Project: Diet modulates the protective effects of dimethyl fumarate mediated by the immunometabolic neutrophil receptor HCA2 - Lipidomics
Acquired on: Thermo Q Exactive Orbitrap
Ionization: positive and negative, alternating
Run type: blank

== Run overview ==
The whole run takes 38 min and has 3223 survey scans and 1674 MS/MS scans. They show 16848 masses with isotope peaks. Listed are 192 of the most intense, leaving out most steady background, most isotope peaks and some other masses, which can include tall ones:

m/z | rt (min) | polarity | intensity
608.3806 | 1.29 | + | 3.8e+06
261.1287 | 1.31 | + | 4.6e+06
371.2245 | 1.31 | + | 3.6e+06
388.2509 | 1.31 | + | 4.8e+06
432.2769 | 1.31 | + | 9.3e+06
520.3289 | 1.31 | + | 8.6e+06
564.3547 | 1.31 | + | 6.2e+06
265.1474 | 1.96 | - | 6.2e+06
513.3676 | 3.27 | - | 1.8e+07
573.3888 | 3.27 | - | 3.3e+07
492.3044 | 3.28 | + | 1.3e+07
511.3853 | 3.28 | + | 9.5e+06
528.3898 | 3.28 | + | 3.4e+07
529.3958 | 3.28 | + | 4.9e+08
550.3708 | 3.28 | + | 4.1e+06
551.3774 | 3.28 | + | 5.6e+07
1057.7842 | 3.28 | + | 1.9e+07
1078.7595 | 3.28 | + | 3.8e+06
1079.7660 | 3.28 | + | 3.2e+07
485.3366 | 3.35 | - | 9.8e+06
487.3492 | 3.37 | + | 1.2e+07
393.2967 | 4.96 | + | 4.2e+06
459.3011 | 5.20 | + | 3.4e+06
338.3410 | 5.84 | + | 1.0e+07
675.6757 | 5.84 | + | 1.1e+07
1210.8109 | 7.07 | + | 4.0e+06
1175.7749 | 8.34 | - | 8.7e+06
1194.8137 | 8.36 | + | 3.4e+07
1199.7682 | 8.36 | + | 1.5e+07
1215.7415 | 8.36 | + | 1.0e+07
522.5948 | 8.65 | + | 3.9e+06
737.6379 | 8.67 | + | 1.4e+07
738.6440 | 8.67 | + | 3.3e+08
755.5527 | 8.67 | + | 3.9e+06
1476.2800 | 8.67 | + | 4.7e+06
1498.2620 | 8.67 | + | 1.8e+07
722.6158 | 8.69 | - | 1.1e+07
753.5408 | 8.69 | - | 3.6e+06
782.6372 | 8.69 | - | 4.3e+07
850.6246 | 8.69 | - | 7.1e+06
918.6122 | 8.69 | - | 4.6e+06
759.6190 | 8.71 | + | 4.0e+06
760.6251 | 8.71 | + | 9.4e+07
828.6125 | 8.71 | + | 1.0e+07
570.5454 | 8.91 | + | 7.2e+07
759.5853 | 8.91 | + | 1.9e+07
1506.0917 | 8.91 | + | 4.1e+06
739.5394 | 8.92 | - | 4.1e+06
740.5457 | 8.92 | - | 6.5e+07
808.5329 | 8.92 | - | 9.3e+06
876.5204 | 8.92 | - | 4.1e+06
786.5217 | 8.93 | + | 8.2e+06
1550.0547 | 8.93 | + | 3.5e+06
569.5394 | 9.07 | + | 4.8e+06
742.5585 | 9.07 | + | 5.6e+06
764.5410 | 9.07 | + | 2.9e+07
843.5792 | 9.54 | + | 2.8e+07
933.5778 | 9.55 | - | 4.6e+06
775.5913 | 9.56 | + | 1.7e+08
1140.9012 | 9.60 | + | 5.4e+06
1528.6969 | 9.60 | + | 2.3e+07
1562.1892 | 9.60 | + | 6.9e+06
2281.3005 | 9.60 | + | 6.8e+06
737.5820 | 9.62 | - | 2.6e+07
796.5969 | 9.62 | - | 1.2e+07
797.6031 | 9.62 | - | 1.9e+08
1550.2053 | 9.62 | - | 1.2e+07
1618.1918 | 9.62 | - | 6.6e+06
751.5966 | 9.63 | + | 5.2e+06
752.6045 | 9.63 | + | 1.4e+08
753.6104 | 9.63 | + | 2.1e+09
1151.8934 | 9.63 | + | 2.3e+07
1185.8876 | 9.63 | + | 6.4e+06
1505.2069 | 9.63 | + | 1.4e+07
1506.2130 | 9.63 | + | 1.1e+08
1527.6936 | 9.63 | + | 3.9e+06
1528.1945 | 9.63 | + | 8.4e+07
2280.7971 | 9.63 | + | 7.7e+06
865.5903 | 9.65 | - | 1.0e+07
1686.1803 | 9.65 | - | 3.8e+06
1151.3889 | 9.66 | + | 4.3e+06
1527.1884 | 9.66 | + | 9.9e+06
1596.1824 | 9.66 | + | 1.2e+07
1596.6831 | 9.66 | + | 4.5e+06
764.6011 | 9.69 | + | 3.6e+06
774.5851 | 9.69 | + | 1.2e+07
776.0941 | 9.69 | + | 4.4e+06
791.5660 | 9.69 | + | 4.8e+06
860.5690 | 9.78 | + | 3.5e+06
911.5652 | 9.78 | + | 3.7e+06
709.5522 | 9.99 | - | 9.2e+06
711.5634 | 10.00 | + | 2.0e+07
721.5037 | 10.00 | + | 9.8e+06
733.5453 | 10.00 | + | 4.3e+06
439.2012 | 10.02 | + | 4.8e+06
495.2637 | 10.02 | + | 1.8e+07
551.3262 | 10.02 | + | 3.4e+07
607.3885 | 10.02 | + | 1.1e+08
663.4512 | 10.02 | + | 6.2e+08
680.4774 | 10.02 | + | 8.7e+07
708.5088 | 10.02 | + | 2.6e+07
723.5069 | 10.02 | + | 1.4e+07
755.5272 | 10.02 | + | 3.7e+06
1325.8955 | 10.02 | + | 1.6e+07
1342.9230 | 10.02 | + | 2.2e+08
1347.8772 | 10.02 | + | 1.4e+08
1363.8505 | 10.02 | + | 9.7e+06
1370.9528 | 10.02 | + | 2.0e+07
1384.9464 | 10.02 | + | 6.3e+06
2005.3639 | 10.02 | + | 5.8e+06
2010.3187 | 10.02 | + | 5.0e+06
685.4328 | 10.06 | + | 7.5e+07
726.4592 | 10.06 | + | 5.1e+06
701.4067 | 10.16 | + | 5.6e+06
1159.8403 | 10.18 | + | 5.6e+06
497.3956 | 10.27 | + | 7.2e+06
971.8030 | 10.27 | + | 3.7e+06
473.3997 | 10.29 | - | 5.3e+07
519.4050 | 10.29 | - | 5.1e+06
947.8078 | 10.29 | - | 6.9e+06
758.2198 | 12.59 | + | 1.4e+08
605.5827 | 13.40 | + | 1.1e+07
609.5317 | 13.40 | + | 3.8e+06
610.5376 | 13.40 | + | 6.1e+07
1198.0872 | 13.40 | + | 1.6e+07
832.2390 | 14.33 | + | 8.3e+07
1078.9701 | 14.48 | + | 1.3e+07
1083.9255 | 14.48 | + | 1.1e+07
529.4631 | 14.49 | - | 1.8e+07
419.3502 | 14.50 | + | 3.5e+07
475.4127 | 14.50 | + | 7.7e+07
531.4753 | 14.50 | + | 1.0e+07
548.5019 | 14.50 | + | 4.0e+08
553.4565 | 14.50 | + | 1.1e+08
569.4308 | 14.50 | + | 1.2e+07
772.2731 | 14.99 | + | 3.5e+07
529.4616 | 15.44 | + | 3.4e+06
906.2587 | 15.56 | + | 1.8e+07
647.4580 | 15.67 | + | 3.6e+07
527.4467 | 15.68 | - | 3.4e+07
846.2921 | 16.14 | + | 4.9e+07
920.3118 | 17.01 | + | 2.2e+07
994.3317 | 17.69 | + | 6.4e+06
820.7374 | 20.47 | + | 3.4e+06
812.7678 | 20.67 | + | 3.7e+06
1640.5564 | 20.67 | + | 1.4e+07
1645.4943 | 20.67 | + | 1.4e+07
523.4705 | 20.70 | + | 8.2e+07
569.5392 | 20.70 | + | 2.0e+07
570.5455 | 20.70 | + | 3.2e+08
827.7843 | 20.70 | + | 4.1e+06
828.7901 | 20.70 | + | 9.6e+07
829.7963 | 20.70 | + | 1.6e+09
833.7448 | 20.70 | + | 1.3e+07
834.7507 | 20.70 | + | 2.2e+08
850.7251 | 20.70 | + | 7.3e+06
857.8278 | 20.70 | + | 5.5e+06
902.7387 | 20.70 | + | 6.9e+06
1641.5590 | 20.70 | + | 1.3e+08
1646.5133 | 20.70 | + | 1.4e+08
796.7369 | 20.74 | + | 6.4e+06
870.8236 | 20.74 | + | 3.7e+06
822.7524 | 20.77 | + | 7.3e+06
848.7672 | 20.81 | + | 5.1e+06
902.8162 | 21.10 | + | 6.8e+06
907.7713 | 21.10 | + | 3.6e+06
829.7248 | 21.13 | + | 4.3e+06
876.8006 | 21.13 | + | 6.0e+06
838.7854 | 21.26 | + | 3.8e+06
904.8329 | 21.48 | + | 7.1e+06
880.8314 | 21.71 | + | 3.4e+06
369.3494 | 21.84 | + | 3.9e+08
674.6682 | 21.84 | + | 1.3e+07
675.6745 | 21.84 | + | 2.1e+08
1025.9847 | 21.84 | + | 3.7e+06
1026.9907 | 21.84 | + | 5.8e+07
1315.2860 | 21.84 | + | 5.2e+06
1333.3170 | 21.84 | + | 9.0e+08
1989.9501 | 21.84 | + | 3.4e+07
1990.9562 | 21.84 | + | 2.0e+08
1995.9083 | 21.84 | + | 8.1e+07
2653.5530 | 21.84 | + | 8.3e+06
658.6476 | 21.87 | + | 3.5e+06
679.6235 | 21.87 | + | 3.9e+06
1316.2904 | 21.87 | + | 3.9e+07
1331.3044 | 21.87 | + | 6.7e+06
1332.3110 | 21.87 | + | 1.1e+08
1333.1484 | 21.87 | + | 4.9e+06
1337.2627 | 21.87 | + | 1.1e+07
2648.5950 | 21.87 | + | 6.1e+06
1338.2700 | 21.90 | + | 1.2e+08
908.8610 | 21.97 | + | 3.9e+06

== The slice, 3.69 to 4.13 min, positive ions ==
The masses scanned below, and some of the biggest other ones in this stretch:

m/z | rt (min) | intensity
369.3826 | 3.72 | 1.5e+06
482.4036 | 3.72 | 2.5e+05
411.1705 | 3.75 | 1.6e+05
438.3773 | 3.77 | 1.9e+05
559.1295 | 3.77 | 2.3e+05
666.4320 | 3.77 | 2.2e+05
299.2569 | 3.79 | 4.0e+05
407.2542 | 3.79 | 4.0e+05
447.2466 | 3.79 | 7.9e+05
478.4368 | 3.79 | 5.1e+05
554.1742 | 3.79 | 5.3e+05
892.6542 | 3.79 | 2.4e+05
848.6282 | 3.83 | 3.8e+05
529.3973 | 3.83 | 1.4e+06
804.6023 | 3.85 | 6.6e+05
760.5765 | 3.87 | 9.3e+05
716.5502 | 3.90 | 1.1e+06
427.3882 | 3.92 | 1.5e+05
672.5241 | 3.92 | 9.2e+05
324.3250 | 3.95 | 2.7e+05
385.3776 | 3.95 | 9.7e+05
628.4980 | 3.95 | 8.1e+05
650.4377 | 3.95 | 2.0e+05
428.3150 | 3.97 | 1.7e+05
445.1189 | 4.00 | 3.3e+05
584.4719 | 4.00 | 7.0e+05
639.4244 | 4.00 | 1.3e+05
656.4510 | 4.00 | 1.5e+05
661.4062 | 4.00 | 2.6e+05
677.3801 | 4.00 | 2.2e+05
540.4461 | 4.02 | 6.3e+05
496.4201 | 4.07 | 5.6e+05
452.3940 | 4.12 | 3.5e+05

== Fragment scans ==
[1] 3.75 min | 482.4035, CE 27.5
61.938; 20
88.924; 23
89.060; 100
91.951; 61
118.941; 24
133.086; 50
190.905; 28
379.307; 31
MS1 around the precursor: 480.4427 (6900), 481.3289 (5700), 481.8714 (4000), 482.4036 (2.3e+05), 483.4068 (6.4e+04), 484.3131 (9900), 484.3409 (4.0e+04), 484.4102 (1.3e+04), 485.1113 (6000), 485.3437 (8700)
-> Best ion formula, uncertain: C25H56NO7+. A better scan would help confirm this. Confidence 0.74.
Peaks: m/z 379.307 C20H43O6+
Possible structures for C25H52O7 [M+NH4]+ (probability): CCCCCCCCCCCCCOCCOCCOCCOCCOCCOCCO, p=0.22; none of these, p=0.78

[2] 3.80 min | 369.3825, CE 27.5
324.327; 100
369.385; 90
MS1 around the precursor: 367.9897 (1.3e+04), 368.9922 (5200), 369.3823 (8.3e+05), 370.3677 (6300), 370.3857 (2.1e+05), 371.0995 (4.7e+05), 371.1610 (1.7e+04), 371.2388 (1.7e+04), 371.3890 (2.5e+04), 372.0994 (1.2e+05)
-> [M+H]+ of C23H48N2O; probably Stearamidopropyl dimethylamine, CCCCCCCCCCCCCCCCCC(=O)NCCCN(C)C or a near isomer. Confidence 0.74. Class: Fatty Acyls.
Peaks: m/z 324.327 C21H42NO+ (loss of C2H7N); m/z 369.385 C23H49N2O+ precursor

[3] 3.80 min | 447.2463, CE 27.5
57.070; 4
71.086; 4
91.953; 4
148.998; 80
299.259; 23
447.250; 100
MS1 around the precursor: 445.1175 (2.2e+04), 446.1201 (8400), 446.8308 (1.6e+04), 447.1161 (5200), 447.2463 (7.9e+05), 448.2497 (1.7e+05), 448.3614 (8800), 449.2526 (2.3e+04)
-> Best ion formula, uncertain: C20H41NaO7P+. Confidence 0.69. Class: Glycerophospholipids.
Peaks: m/z 57.070 C4H9+; m/z 71.086 C5H11+; m/z 148.998 C2H7NaO4P+; m/z 299.259 C18H35O3+; m/z 447.250 C20H41NaO7P+ precursor
Possible structures for C20H41O7P [M+Na]+ (probability): CCC(C)CCCCCCCCCCC(=O)OCC(O)COP(=O)(OC)OC, p=0.10; COP(=O)(OC)OCC(O)COC(=O)CCCCCCCCCCCC(C)C, p=0.05; none of these, p=0.85

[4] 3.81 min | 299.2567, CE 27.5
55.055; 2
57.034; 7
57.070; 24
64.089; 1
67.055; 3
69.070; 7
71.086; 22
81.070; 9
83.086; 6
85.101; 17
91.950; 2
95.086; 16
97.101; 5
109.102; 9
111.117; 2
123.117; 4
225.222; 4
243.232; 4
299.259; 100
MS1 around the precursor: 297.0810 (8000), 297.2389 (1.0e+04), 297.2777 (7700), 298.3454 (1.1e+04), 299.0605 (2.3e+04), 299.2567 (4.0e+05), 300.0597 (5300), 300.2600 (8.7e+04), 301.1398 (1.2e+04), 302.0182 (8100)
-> Composition C18H35O3+; not identified further. Confidence 1.00. Class: Glycerolipids.
Peaks: m/z 55.055 C4H7+; m/z 57.034 C3H5O+; m/z 57.070 C4H9+; m/z 67.055 C5H7+; m/z 69.070 C5H9+; m/z 71.086 C5H11+; m/z 81.070 C6H9+; m/z 83.086 C6H11+; m/z 85.101 C6H13+; m/z 95.086 C7H11+; m/z 97.101 C7H13+; m/z 109.102 C8H13+; m/z 111.117 C8H15+; m/z 123.117 C9H15+; m/z 225.222 C15H29O+ (loss of C3H6O2); m/z 243.232 C15H31O2+ (loss of C3H4O); m/z 299.259 C18H35O3+ precursor

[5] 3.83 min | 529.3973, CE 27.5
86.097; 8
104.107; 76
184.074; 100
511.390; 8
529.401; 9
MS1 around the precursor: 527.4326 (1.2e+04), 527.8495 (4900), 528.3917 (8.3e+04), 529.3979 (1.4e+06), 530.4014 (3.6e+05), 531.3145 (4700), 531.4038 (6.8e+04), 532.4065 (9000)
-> Ranked ion formulas (unconfirmed): C25H58N2O7P+, score 0.43; C32H53N2O4+, score 0.43.

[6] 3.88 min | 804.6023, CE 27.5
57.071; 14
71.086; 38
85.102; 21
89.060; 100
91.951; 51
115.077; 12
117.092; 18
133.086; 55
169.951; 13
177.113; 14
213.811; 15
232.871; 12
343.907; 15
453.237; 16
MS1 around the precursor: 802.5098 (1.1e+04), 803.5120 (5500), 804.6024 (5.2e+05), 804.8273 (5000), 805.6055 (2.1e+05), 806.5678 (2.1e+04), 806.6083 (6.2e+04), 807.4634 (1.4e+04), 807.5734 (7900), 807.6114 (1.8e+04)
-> C40H86NO14+; most likely C40H82O14 as [M+NH4]+. No structure assigned. Confidence 0.89. Class: Organooxygen compounds.
Peaks: m/z 57.071 C4H9+; m/z 71.086 C5H11+; m/z 85.102 C6H13+; m/z 89.060 C4H9O2+; m/z 115.077 C6H11O2+; m/z 117.092 C6H13O2+; m/z 133.086 C6H13O3+; m/z 177.113 C8H17O4+
Possible structures for C40H82O14 [M+NH4]+ (probability): CCCCCCCCCCCCCCOCCOCCOCCOCCOCCOCCOCCOCCOCCOCCOCCOCCOCCO, p=0.51; none of these, p=0.49

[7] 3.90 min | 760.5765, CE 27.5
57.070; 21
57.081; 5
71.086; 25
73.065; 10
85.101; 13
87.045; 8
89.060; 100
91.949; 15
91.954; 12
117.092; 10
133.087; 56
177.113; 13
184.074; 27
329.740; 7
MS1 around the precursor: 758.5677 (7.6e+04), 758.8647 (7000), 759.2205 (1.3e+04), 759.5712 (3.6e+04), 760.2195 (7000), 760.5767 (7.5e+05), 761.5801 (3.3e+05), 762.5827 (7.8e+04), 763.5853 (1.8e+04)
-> [M+NH4]+ of C38H78O13; a weak lead is CCCCCCCCCCCCCCOCCOCCOCCOCCOCCOCCOCCOCCOCCOCCOCCOCCO or something close to it. Confidence 0.60.
Peaks: m/z 57.070 C4H9+; m/z 71.086 C5H11+; m/z 73.065 C4H9O+; m/z 85.101 C6H13+; m/z 87.045 C4H7O2+; m/z 89.060 C4H9O2+; m/z 117.092 C6H13O2+; m/z 133.087 C6H13O3+; m/z 177.113 C8H17O4+

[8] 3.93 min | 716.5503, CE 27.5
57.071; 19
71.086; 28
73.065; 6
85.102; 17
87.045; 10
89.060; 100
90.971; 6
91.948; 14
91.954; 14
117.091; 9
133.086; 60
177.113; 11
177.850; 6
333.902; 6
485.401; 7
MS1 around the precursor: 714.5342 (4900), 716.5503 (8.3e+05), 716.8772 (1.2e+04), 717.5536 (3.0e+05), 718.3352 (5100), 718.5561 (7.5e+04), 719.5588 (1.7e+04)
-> [M+NH4]+ of C36H74O12; a weak lead is CCCCCCCCCCCCCCOCCOCCOCCOCCOCCOCCOCCOCCOCCOCCOCCO or something close to it. Confidence 0.56. Class: Organooxygen compounds.
Peaks: m/z 57.071 C4H9+; m/z 71.086 C5H11+; m/z 73.065 C4H9O+; m/z 85.102 C6H13+; m/z 87.045 C4H7O2+; m/z 89.060 C4H9O2+; m/z 117.091 C6H13O2+; m/z 133.086 C6H13O3+; m/z 177.113 C8H17O4+

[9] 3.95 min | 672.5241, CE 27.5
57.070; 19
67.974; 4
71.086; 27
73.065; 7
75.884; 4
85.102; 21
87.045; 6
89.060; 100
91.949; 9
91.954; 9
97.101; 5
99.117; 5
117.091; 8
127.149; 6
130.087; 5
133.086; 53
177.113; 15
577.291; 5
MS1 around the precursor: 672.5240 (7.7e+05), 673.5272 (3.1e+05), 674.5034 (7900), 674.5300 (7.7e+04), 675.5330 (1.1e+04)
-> [M+NH4]+ of C34H70O11; a weak lead is CCCCCCCCCCCCCCOCCOCCOCCOCCOCCOCCOCCOCCOCCOCCO or something close to it. Confidence 0.59. Class: Organooxygen compounds.
Peaks: m/z 57.070 C4H9+; m/z 71.086 C5H11+; m/z 73.065 C4H9O+; m/z 85.102 C6H13+; m/z 87.045 C4H7O2+; m/z 89.060 C4H9O2+; m/z 97.101 C7H13+; m/z 99.117 C7H15+; m/z 117.091 C6H13O2+; m/z 127.149 C9H19+; m/z 133.086 C6H13O3+; m/z 177.113 C8H17O4+

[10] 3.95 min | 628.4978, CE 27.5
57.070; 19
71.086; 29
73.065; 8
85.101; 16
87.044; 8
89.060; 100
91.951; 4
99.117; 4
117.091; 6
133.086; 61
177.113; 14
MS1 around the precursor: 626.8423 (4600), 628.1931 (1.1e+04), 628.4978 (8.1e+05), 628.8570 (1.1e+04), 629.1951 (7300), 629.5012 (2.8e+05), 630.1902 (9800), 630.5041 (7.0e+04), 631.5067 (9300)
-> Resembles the [M+NH4]+ spectrum of Polidocanol (CCCCCCCCCCCCOCCOCCOCCOCCOCCOCCOCCOCCOCCO, m/z 600.4681); the precursor differs by +C2H4. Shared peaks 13, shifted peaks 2. That gives C32H66O10 ([M+NH4]+). Probably C2H4 more (chain two carbons longer, or two methyls); the site is not known. The scaffold is a hypothesis.
Peaks: m/z 57.070 C4H9+; m/z 71.086 C5H11+; m/z 73.065 C4H9O+; m/z 85.101 C6H13+; m/z 87.044 C4H7O2+; m/z 89.060 C4H9O2+; m/z 99.117 C7H15+; m/z 117.091 C6H13O2+; m/z 133.086 C6H13O3+; m/z 177.113 C8H17O4+

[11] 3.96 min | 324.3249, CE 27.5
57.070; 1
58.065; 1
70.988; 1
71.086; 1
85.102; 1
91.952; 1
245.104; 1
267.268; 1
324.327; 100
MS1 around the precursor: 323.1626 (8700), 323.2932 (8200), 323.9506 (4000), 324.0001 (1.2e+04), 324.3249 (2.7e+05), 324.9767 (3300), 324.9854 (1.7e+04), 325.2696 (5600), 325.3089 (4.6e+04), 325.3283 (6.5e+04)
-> Best ion formula, uncertain: C21H42NO+. Confidence 0.74.
Peaks: m/z 57.070 C4H9+; m/z 58.065 C3H8N+; m/z 71.086 C5H11+; m/z 85.102 C6H13+; m/z 267.268 C18H35O+ (loss of C3H7N); m/z 324.327 C21H42NO+ precursor

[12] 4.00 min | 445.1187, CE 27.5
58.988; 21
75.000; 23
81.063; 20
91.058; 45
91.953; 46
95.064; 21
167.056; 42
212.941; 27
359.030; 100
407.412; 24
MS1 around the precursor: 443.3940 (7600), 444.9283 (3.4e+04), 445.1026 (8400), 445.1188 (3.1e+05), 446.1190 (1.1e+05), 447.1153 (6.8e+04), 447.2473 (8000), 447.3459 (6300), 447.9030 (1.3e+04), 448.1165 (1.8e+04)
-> Reads as siloxane background ion. Confidence 0.61.

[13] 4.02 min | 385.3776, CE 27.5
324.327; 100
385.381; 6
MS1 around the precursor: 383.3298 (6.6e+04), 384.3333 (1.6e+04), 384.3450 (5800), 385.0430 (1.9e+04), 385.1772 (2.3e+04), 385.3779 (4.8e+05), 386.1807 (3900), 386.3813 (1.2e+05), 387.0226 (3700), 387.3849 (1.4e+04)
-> Best ion formula, uncertain: C23H49N2O2+. Confidence 0.69.
Peaks: m/z 324.327 C21H42NO+ (loss of C2H7NO); m/z 385.381 C23H49N2O2+ precursor
Possible structures for C23H48N2O2 [M+H]+ (probability): N,N-dimethyl-3-(octadecanoylamino)propan-1-amine oxide, CCCCCCCCCCCCCCCCCC(=O)NCCC[N+](C)(C)[O-], p=0.37; none of these, p=0.63

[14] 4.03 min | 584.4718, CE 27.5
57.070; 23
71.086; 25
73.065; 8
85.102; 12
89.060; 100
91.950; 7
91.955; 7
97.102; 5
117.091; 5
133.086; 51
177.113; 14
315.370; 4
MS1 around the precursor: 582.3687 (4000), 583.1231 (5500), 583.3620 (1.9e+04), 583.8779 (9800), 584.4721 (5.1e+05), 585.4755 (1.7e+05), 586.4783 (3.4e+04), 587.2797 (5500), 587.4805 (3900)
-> [M+NH4]+ of C30H62O9; a weak lead is CCCCCCCCCCCCCCOCCOCCOCCOCCOCCOCCOCCOCCO or something close to it. Confidence 0.60. Class: Organooxygen compounds.
Peaks: m/z 57.070 C4H9+; m/z 71.086 C5H11+; m/z 73.065 C4H9O+; m/z 85.102 C6H13+; m/z 89.060 C4H9O2+; m/z 97.102 C7H13+; m/z 117.091 C6H13O2+; m/z 133.086 C6H13O3+; m/z 177.113 C8H17O4+

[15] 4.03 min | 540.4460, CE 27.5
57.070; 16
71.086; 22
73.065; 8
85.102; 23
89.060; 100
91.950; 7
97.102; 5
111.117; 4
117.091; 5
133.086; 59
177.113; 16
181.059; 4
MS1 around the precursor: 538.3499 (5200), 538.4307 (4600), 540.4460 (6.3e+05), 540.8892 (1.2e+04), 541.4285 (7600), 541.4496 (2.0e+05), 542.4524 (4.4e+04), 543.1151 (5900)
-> [M+NH4]+ of C28H58O8; a weak lead is CCCCCCCCCCCCCCOCCOCCOCCOCCOCCOCCOCCO or something close to it. Confidence 0.60. Class: Organooxygen compounds.
Peaks: m/z 57.070 C4H9+; m/z 71.086 C5H11+; m/z 73.065 C4H9O+; m/z 85.102 C6H13+; m/z 97.102 C7H13+; m/z 111.117 C8H15+; m/z 117.091 C6H13O2+

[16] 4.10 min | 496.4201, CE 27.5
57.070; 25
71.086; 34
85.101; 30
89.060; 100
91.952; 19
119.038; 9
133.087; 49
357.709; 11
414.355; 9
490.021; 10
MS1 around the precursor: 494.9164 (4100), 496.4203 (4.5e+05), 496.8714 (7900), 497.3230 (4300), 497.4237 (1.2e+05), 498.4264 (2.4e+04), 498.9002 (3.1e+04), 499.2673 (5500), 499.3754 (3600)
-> [M+NH4]+ of C26H54O7; a weak lead is 3,6,9,12,15,18-Hexaoxadotriacontan-1-ol, CCCCCCCCCCCCCCOCCOCCOCCOCCOCCOCCO or something close to it. Confidence 0.56. Class: Organooxygen compounds.
Peaks: m/z 57.070 C4H9+; m/z 71.086 C5H11+; m/z 85.101 C6H13+

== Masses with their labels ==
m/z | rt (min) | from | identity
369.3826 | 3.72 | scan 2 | likely Stearamidopropyl dimethylamine or an isomer, C23H48N2O [M+H]+, usually a lab contaminant
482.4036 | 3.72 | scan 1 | tentatively C25H56NO7+
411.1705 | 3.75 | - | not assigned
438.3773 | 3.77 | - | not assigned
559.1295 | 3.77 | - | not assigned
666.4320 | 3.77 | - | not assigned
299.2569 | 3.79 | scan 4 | C18H35O3+
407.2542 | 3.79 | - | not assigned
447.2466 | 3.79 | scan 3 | tentatively C20H41NaO7P+
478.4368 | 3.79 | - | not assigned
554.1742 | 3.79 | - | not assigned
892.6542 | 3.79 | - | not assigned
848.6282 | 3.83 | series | likely a PEG-type polymer or detergent, in a series 44.026 Da apart in neutral mass
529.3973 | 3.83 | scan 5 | not assigned
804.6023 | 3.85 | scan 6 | probably C40H82O14 [M+NH4]+, in a PEG-type series, so probably a contaminant
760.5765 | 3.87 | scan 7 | tentatively CCCCCCCCCCCCCCOCCOCCOCCOCCOCCOCCOCCOCCOCCOCCOCCOCCO or an isomer, C38H78O13 [M+NH4]+, usually a lab contaminant
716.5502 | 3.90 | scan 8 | tentatively CCCCCCCCCCCCCCOCCOCCOCCOCCOCCOCCOCCOCCOCCOCCOCCO or an isomer, C36H74O12 [M+NH4]+, usually a lab contaminant
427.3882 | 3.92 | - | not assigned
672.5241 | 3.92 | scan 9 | tentatively CCCCCCCCCCCCCCOCCOCCOCCOCCOCCOCCOCCOCCOCCOCCO or an isomer, C34H70O11 [M+NH4]+, usually a lab contaminant
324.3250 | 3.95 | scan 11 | tentatively C21H42NO+
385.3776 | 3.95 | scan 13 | tentatively C23H49N2O2+
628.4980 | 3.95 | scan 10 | probably C32H66O10 [M+NH4]+, in a PEG-type series, so probably a contaminant
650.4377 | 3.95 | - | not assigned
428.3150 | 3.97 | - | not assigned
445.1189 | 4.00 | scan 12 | probably a siloxane background ion
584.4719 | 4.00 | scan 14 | tentatively CCCCCCCCCCCCCCOCCOCCOCCOCCOCCOCCOCCOCCO or an isomer, C30H62O9 [M+NH4]+, usually a lab contaminant
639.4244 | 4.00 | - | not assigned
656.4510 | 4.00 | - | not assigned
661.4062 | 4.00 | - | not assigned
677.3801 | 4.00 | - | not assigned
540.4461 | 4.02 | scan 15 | tentatively CCCCCCCCCCCCCCOCCOCCOCCOCCOCCOCCOCCO or an isomer, C28H58O8 [M+NH4]+, usually a lab contaminant
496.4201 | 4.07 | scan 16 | tentatively 3,6,9,12,15,18-Hexaoxadotriacontan-1-ol or an isomer, C26H54O7 [M+NH4]+, usually a lab contaminant
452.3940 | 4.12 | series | likely a PEG-type polymer or detergent, in a series 44.026 Da apart in neutral mass